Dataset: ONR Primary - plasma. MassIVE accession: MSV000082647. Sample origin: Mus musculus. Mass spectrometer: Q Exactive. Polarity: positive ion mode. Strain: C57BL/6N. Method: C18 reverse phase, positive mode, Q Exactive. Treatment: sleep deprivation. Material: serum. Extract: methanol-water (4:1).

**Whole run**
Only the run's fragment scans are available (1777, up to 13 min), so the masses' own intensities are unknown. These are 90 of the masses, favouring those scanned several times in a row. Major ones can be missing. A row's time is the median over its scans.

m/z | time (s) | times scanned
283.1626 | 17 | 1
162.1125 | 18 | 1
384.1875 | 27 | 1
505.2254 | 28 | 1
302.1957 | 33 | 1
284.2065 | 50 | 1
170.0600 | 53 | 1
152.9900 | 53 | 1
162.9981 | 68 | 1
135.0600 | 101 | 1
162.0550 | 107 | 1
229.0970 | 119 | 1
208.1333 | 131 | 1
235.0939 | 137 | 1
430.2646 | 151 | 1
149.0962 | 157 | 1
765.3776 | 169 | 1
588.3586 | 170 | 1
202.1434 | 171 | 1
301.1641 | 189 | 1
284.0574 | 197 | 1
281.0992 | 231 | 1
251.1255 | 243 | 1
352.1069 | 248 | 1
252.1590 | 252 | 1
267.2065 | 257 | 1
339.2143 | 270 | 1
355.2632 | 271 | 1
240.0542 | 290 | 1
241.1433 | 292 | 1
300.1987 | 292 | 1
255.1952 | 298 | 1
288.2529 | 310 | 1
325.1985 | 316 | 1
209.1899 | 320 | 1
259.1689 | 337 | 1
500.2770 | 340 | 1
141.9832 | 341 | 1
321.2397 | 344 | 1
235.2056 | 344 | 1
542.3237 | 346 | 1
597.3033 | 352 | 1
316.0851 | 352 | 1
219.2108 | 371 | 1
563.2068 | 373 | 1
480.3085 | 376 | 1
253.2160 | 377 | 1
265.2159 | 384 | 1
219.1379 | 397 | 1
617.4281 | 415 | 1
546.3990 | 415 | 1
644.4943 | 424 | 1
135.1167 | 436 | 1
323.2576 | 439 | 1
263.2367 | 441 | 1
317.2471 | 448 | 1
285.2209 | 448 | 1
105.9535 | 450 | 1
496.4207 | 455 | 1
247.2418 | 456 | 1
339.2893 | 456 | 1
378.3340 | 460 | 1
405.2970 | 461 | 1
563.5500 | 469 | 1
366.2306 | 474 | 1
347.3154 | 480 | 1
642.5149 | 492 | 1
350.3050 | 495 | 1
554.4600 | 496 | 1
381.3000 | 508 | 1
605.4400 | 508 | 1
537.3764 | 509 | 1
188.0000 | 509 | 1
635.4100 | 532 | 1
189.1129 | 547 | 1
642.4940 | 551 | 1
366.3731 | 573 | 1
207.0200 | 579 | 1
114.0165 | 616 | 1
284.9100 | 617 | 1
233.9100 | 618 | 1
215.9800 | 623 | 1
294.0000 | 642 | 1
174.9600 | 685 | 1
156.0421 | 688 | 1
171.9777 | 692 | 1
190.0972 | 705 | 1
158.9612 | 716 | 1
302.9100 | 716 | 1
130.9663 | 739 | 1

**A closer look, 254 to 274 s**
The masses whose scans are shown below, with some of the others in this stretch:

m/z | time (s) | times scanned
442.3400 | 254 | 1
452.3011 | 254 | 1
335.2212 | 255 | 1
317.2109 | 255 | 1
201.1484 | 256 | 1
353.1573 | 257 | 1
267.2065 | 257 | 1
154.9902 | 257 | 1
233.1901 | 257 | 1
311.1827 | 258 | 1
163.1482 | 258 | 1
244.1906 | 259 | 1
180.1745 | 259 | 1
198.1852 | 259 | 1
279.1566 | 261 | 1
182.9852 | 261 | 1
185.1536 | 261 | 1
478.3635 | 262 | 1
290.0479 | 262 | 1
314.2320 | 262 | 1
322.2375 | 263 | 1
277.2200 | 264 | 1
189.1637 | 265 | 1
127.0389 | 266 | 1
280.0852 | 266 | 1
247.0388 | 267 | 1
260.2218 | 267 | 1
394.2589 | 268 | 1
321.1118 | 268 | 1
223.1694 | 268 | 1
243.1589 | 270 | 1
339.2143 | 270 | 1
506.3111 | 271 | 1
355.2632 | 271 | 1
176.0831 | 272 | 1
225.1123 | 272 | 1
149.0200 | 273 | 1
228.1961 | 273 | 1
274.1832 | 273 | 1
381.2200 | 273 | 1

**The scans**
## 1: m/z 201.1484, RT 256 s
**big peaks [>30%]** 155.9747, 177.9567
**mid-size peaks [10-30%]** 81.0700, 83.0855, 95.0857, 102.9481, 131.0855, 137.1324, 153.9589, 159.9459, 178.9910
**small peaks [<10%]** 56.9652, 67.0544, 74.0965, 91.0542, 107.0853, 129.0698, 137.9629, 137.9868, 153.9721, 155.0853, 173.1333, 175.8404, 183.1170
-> Likely formula C11H20O3 ([M+H]+, ion C11H21O3+). Much of the strong signal is not assigned to this ion.

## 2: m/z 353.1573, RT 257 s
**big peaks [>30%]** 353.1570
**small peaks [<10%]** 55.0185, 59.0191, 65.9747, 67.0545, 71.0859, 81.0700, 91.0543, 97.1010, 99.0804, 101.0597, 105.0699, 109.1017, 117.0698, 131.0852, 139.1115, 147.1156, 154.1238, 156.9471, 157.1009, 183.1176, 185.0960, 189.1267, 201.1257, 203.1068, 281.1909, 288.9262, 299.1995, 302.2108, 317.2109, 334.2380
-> Likely formula C16H26O7 ([M+Na]+, ion C16H26NaO7+). Another ion of the same compound would help confirm this.
Assigned peaks: 353.1570 C16H26NaO7+ precursor; 203.1068 C13H15O2+; 201.1257 C12H18NaO+; 189.1267 C13H17O+; 185.0960 C13H13O+; 183.1176 C14H15+; 157.1009 C12H13+; 139.1115 C9H15O+; 131.0852 C10H11+; 117.0698 C9H9+; 109.1017 C8H13+; 105.0699 C8H9+; 101.0597 C5H9O2+; 99.0804 C6H11O+; 97.1010 C7H13+; 91.0543 C7H7+; 81.0700 C6H9+; 71.0859 C5H11+; 67.0545 C5H7+; 55.0185 C3H3O+

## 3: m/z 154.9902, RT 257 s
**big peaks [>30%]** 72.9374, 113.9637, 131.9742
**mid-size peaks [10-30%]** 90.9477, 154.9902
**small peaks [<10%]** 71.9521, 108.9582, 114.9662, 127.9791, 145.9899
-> Reads as inorganic or metal-containing ion.

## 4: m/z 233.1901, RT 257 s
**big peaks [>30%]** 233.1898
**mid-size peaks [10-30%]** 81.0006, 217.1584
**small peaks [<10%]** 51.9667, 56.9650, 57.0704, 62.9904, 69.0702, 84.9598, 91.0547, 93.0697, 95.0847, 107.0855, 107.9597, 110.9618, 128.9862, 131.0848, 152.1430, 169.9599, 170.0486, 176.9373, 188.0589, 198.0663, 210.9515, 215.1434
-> Best ion formula, uncertain: C16H25O+. This scan alone may not settle the call.

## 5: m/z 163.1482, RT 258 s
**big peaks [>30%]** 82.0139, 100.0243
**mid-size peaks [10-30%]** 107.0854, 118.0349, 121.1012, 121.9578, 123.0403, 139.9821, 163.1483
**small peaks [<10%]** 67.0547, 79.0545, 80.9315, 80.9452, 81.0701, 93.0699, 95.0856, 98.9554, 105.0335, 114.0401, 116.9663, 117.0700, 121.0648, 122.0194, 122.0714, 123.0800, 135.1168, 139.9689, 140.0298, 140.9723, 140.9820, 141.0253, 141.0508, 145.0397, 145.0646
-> The ion is C12H19+. Possibly formed in the source. Much of the strong signal is not assigned to this ion.

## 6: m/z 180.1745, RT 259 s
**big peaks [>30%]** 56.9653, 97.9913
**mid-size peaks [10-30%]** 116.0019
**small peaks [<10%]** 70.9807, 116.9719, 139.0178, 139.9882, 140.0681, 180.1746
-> The ion is C12H22N+. Possibly formed in the source. Much of the strong signal is not assigned to this ion.

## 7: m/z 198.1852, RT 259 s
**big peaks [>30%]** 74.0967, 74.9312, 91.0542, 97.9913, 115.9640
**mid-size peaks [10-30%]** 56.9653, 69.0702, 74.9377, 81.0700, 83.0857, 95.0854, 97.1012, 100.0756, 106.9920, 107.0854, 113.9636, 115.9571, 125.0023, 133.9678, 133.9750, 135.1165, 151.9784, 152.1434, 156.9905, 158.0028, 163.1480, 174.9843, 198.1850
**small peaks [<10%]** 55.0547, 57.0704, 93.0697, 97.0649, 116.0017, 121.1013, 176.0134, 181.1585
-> Best ion formula, uncertain: C12H24NO+. Much of the strong signal is not assigned to this ion.

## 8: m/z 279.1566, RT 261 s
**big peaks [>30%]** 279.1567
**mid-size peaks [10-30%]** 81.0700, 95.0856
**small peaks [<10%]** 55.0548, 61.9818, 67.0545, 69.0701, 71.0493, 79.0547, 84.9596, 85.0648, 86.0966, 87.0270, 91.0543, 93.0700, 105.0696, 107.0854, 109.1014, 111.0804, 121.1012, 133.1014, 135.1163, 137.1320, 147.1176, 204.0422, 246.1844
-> Low-mass fragments fit 137.1320 C10H17+, 135.1163 C10H15+, 121.1012 C9H13+, 111.0804 C7H11O+, 109.1014 C8H13+, 107.0854 C8H11+, 95.0856 C7H11+, 93.0700 C7H9+, 86.0966 C5H12N+, 85.0648 C5H9O+, 81.0700 C6H9+, 79.0547 C6H7+, 71.0493 C4H7O+, 69.0701 C5H9+, 67.0545 C5H7+, 55.0548 C4H7+. Possible markers: 86.0966 (leucine or isoleucine immonium).

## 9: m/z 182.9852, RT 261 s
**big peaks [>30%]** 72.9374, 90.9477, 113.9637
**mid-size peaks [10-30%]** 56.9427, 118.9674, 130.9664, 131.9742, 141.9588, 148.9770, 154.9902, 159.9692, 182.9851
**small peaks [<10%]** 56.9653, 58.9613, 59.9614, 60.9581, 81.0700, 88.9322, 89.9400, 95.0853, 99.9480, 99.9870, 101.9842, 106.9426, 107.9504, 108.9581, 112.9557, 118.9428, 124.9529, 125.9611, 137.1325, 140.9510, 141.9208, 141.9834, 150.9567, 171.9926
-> Reads as inorganic or metal-containing ion.

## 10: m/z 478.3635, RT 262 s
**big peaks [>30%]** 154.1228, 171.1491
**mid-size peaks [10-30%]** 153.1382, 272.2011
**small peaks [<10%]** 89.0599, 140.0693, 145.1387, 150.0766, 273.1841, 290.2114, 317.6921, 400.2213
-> Likely formula C27H47N3O4 ([M+H]+, ion C27H48N3O4+).
Assigned peaks: 290.2114 C18H28NO2+; 273.1841 C18H25O2+; 272.2011 C18H26NO+; 171.1491 C9H19N2O+; 154.1228 C9H16NO+; 153.1382 C9H17N2+; 150.0766 C5H12NO4+

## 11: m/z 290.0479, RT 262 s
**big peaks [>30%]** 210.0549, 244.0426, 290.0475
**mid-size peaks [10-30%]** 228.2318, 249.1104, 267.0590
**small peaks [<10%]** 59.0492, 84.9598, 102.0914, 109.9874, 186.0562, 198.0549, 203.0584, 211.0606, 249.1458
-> Best ion formula, uncertain: C14H12NO4S+.
Assigned peaks: 290.0475 C14H12NO4S+ precursor; 244.0426 C13H10NO2S+ loss of CH2O2; 210.0549 C13H8NO2+ loss of CH4O2S; 198.0549 C12H8NO2+ loss of C2H4O2S; 109.9874 C4NO3+

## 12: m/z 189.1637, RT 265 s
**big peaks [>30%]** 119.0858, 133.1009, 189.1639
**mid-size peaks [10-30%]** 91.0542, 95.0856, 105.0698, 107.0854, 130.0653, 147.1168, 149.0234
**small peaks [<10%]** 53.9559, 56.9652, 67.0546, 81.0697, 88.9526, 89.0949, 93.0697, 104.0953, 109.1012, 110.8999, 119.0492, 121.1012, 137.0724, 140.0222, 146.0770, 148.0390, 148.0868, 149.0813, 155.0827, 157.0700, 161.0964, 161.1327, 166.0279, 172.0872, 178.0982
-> The ion is C14H21+.
Assigned peaks: 189.1639 C14H21+ precursor; 161.1327 C12H17+ loss of C2H4; 147.1168 C11H15+ loss of C3H6; 133.1009 C10H13+ loss of C4H8; 121.1012 C9H13+ loss of C5H8; 119.0858 C9H11+ loss of C5H10; 109.1012 C8H13+ loss of C6H8; 107.0854 C8H11+ loss of C6H10; 105.0698 C8H9+ loss of C6H12; 95.0856 C7H11+ loss of C7H10; 93.0697 C7H9+ loss of C7H12; 91.0542 C7H7+ loss of C7H14; 81.0697 C6H9+; 67.0546 C5H7+
Structure candidates for C14H22O [M+H-H2O]+, most likely first: C=C(C)C1CCC2(C)CCC(O)C=C2C1, p=0.07; CC1(O)CCC2C=CCC3C(C21)C3(C)C (in silico), p=0.03; CC1=CC2(C=CC(C)O2)C(C(C)C)CC1, p=0.03; none of these, p=0.87

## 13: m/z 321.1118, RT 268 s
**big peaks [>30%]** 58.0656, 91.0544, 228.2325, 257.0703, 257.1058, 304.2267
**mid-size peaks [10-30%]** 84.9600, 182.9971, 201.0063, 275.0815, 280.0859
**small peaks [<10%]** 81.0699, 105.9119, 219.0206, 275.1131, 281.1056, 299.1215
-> Low-mass fragments fit 91.0544 C7H7+, 81.0699 C6H9+, 58.0656 C3H8N+. Possible markers: 91.0544 (benzyl or tropylium).

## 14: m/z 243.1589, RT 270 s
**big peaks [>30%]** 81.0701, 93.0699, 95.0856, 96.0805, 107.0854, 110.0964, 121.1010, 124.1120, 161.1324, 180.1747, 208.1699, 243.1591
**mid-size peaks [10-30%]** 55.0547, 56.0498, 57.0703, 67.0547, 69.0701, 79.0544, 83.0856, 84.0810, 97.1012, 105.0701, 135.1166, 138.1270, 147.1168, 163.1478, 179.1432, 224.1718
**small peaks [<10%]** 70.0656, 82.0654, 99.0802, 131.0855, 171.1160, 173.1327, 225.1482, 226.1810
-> Losses from the precursor: CH2O2 + H2O to 179.1432, C6H10O4 to 97.1012. Low-mass fragments fit 163.1478 C12H19+, 135.1166 C10H15+, 124.1120 C8H14N+, 121.1010 C9H13+, 110.0964 C7H12N+, 107.0854 C8H11+, 99.0802 C6H11O+, 97.1012 C7H13+, 96.0805 C6H10N+, 95.0856 C7H11+, 93.0699 C7H9+, 84.0810 C5H10N+, 83.0856 C6H11+, 82.0654 C5H8N+, 81.0701 C6H9+, 79.0544 C6H7+, 70.0656 C4H8N+, 69.0701 C5H9+, 67.0547 C5H7+, 57.0703 C4H9+, 56.0498 C3H6N+, 55.0547 C4H7+. Possible markers: 84.0810 (lysine or pipecolate immonium).

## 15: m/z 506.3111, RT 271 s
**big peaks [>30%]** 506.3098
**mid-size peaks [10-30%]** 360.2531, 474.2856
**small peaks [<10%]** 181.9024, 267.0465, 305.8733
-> Best ion formula, uncertain: C28H44NO7+.
Assigned peaks: 506.3098 C28H44NO7+ precursor; 474.2856 C27H40NO6+ loss of CH4O; 360.2531 C22H34NO3+
Structure candidates for C28H43NO7 [M+H]+, most likely first: CCN1CC2(C)CCC(OC)C34C5CC6C(OC)CC(OC)(C5C6OC(C)=O)C(C(OC(C)=O)C23)C14, p=0.22; none of these, p=0.78

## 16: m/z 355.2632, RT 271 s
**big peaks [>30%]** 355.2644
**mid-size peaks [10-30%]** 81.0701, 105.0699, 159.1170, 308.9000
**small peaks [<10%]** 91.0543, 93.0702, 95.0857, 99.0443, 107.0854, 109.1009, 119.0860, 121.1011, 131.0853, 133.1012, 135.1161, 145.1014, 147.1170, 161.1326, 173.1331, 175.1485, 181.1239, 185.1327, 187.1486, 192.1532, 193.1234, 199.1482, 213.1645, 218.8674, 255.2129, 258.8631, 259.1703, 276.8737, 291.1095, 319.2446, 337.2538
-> The ion is C24H35O2+. Class: Steroids and steroid derivatives.
Assigned peaks: 355.2644 C24H35O2+ precursor; 337.2538 C24H33O+ loss of H2O; 259.1703 C17H23O2+ loss of C7H12; 213.1645 C16H21+; 199.1482 C15H19+; 187.1486 C14H19+; 185.1327 C14H17+; 175.1485 C13H19+; 173.1331 C13H17+; 161.1326 C12H17+; 159.1170 C12H15+; 147.1170 C11H15+; 145.1014 C11H13+; 135.1161 C10H15+; 133.1012 C10H13+; 131.0853 C10H11+; 121.1011 C9H13+; 119.0860 C9H11+; 109.1009 C8H13+; 107.0854 C8H11+; 105.0699 C8H9+; 99.0443 C5H7O2+; 95.0857 C7H11+; 93.0702 C7H9+; 91.0543 C7H7+; 81.0701 C6H9+

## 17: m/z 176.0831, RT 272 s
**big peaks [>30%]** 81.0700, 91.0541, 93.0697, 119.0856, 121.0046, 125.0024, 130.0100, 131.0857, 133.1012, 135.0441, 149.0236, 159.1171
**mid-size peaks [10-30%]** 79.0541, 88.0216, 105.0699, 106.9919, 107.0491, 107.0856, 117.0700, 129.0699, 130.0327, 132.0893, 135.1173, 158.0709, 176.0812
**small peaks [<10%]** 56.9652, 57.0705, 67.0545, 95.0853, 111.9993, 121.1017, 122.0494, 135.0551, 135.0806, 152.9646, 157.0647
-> Low-mass fragments fit 158.0709 C9H8N3+, 135.0806 C9H11O+, 131.0857 C10H11+, 129.0699 C10H9+, 121.1017 C9H13+, 119.0856 C9H11+, 117.0700 C9H9+, 107.0856 C8H11+, 107.0491 C7H7O+, 105.0699 C8H9+, 95.0853 C7H11+, 93.0697 C7H9+, 91.0541 C7H7+, 81.0700 C6H9+, 79.0541 C6H7+, 67.0545 C5H7+, 57.0705 C4H9+. Possible markers: 91.0541 (benzyl or tropylium).

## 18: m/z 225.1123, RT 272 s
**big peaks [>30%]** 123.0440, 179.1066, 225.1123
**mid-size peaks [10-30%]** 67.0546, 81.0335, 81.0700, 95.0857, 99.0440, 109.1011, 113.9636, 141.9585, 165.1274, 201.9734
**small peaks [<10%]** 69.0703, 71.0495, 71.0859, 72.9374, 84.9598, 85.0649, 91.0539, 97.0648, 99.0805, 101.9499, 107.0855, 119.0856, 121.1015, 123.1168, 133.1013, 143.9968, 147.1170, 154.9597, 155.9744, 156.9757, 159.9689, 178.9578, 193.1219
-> Likely formula C12H16O4 ([M+H]+, ion C12H17O4+).
Assigned peaks: 225.1123 C12H17O4+ precursor; 179.1066 C11H15O2+ loss of CH2O2; 147.1170 C11H15+ loss of CH2O4; 133.1013 C10H13+ loss of C2H4O4; 123.0440 C7H7O2+; 119.0856 C9H11+; 109.1011 C8H13+; 107.0855 C8H11+; 99.0440 C5H7O2+; 95.0857 C7H11+; 85.0649 C5H9O+; 81.0700 C6H9+; 81.0335 C5H5O+; 71.0495 C4H7O+; 67.0546 C5H7+
Structure candidates for C12H16O4 [M+H]+, most likely first: Olivetolcarboxylic acid, CCCCCc1cc(O)cc(O)c1C(=O)O, p=0.12; 2-hydroxy-5-butoxyphenylacetic acid, CCCCOc1ccc(O)c(CC(=O)O)c1, p=0.09; none of these, p=0.79

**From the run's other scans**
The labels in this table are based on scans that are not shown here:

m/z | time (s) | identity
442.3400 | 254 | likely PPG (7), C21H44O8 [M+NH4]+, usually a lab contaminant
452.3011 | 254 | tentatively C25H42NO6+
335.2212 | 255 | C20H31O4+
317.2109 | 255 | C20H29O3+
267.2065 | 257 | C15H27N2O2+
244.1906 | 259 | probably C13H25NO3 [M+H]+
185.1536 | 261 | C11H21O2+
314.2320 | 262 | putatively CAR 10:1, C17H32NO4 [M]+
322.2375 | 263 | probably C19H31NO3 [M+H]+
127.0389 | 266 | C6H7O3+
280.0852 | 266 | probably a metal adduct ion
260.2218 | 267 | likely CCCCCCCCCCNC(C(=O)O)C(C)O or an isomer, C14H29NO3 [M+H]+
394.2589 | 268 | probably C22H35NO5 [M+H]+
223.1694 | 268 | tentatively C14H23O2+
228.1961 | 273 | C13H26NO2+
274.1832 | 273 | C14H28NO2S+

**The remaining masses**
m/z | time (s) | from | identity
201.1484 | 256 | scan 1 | probably C11H20O3 [M+H]+ (the spectrum may be mixed)
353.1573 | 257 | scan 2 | probably C16H26O7 [M+Na]+
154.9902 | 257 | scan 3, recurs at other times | probably an inorganic or metal-containing ion (perhaps background, or a peak's tail)
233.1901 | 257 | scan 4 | tentatively C16H25O+
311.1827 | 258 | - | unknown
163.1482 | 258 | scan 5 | probably C12H19+ (the spectrum may be mixed)
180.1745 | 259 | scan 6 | probably C12H22N+ (the spectrum may be mixed)
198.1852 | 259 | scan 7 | tentatively C12H24NO+ (the spectrum may be mixed)
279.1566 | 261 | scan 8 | unknown
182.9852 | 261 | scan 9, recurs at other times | probably an inorganic or metal-containing ion (perhaps background, or a peak's tail)
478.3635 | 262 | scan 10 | probably C27H47N3O4 [M+H]+
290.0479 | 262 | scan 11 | tentatively C14H12NO4S+
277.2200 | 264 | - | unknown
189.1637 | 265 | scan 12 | C14H21+
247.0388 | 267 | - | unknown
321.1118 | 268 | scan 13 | unknown
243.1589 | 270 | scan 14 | unknown
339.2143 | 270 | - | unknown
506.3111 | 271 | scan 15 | tentatively C28H44NO7+
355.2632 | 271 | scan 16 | C24H35O2+
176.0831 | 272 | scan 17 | unknown
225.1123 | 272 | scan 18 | probably C12H16O4 [M+H]+
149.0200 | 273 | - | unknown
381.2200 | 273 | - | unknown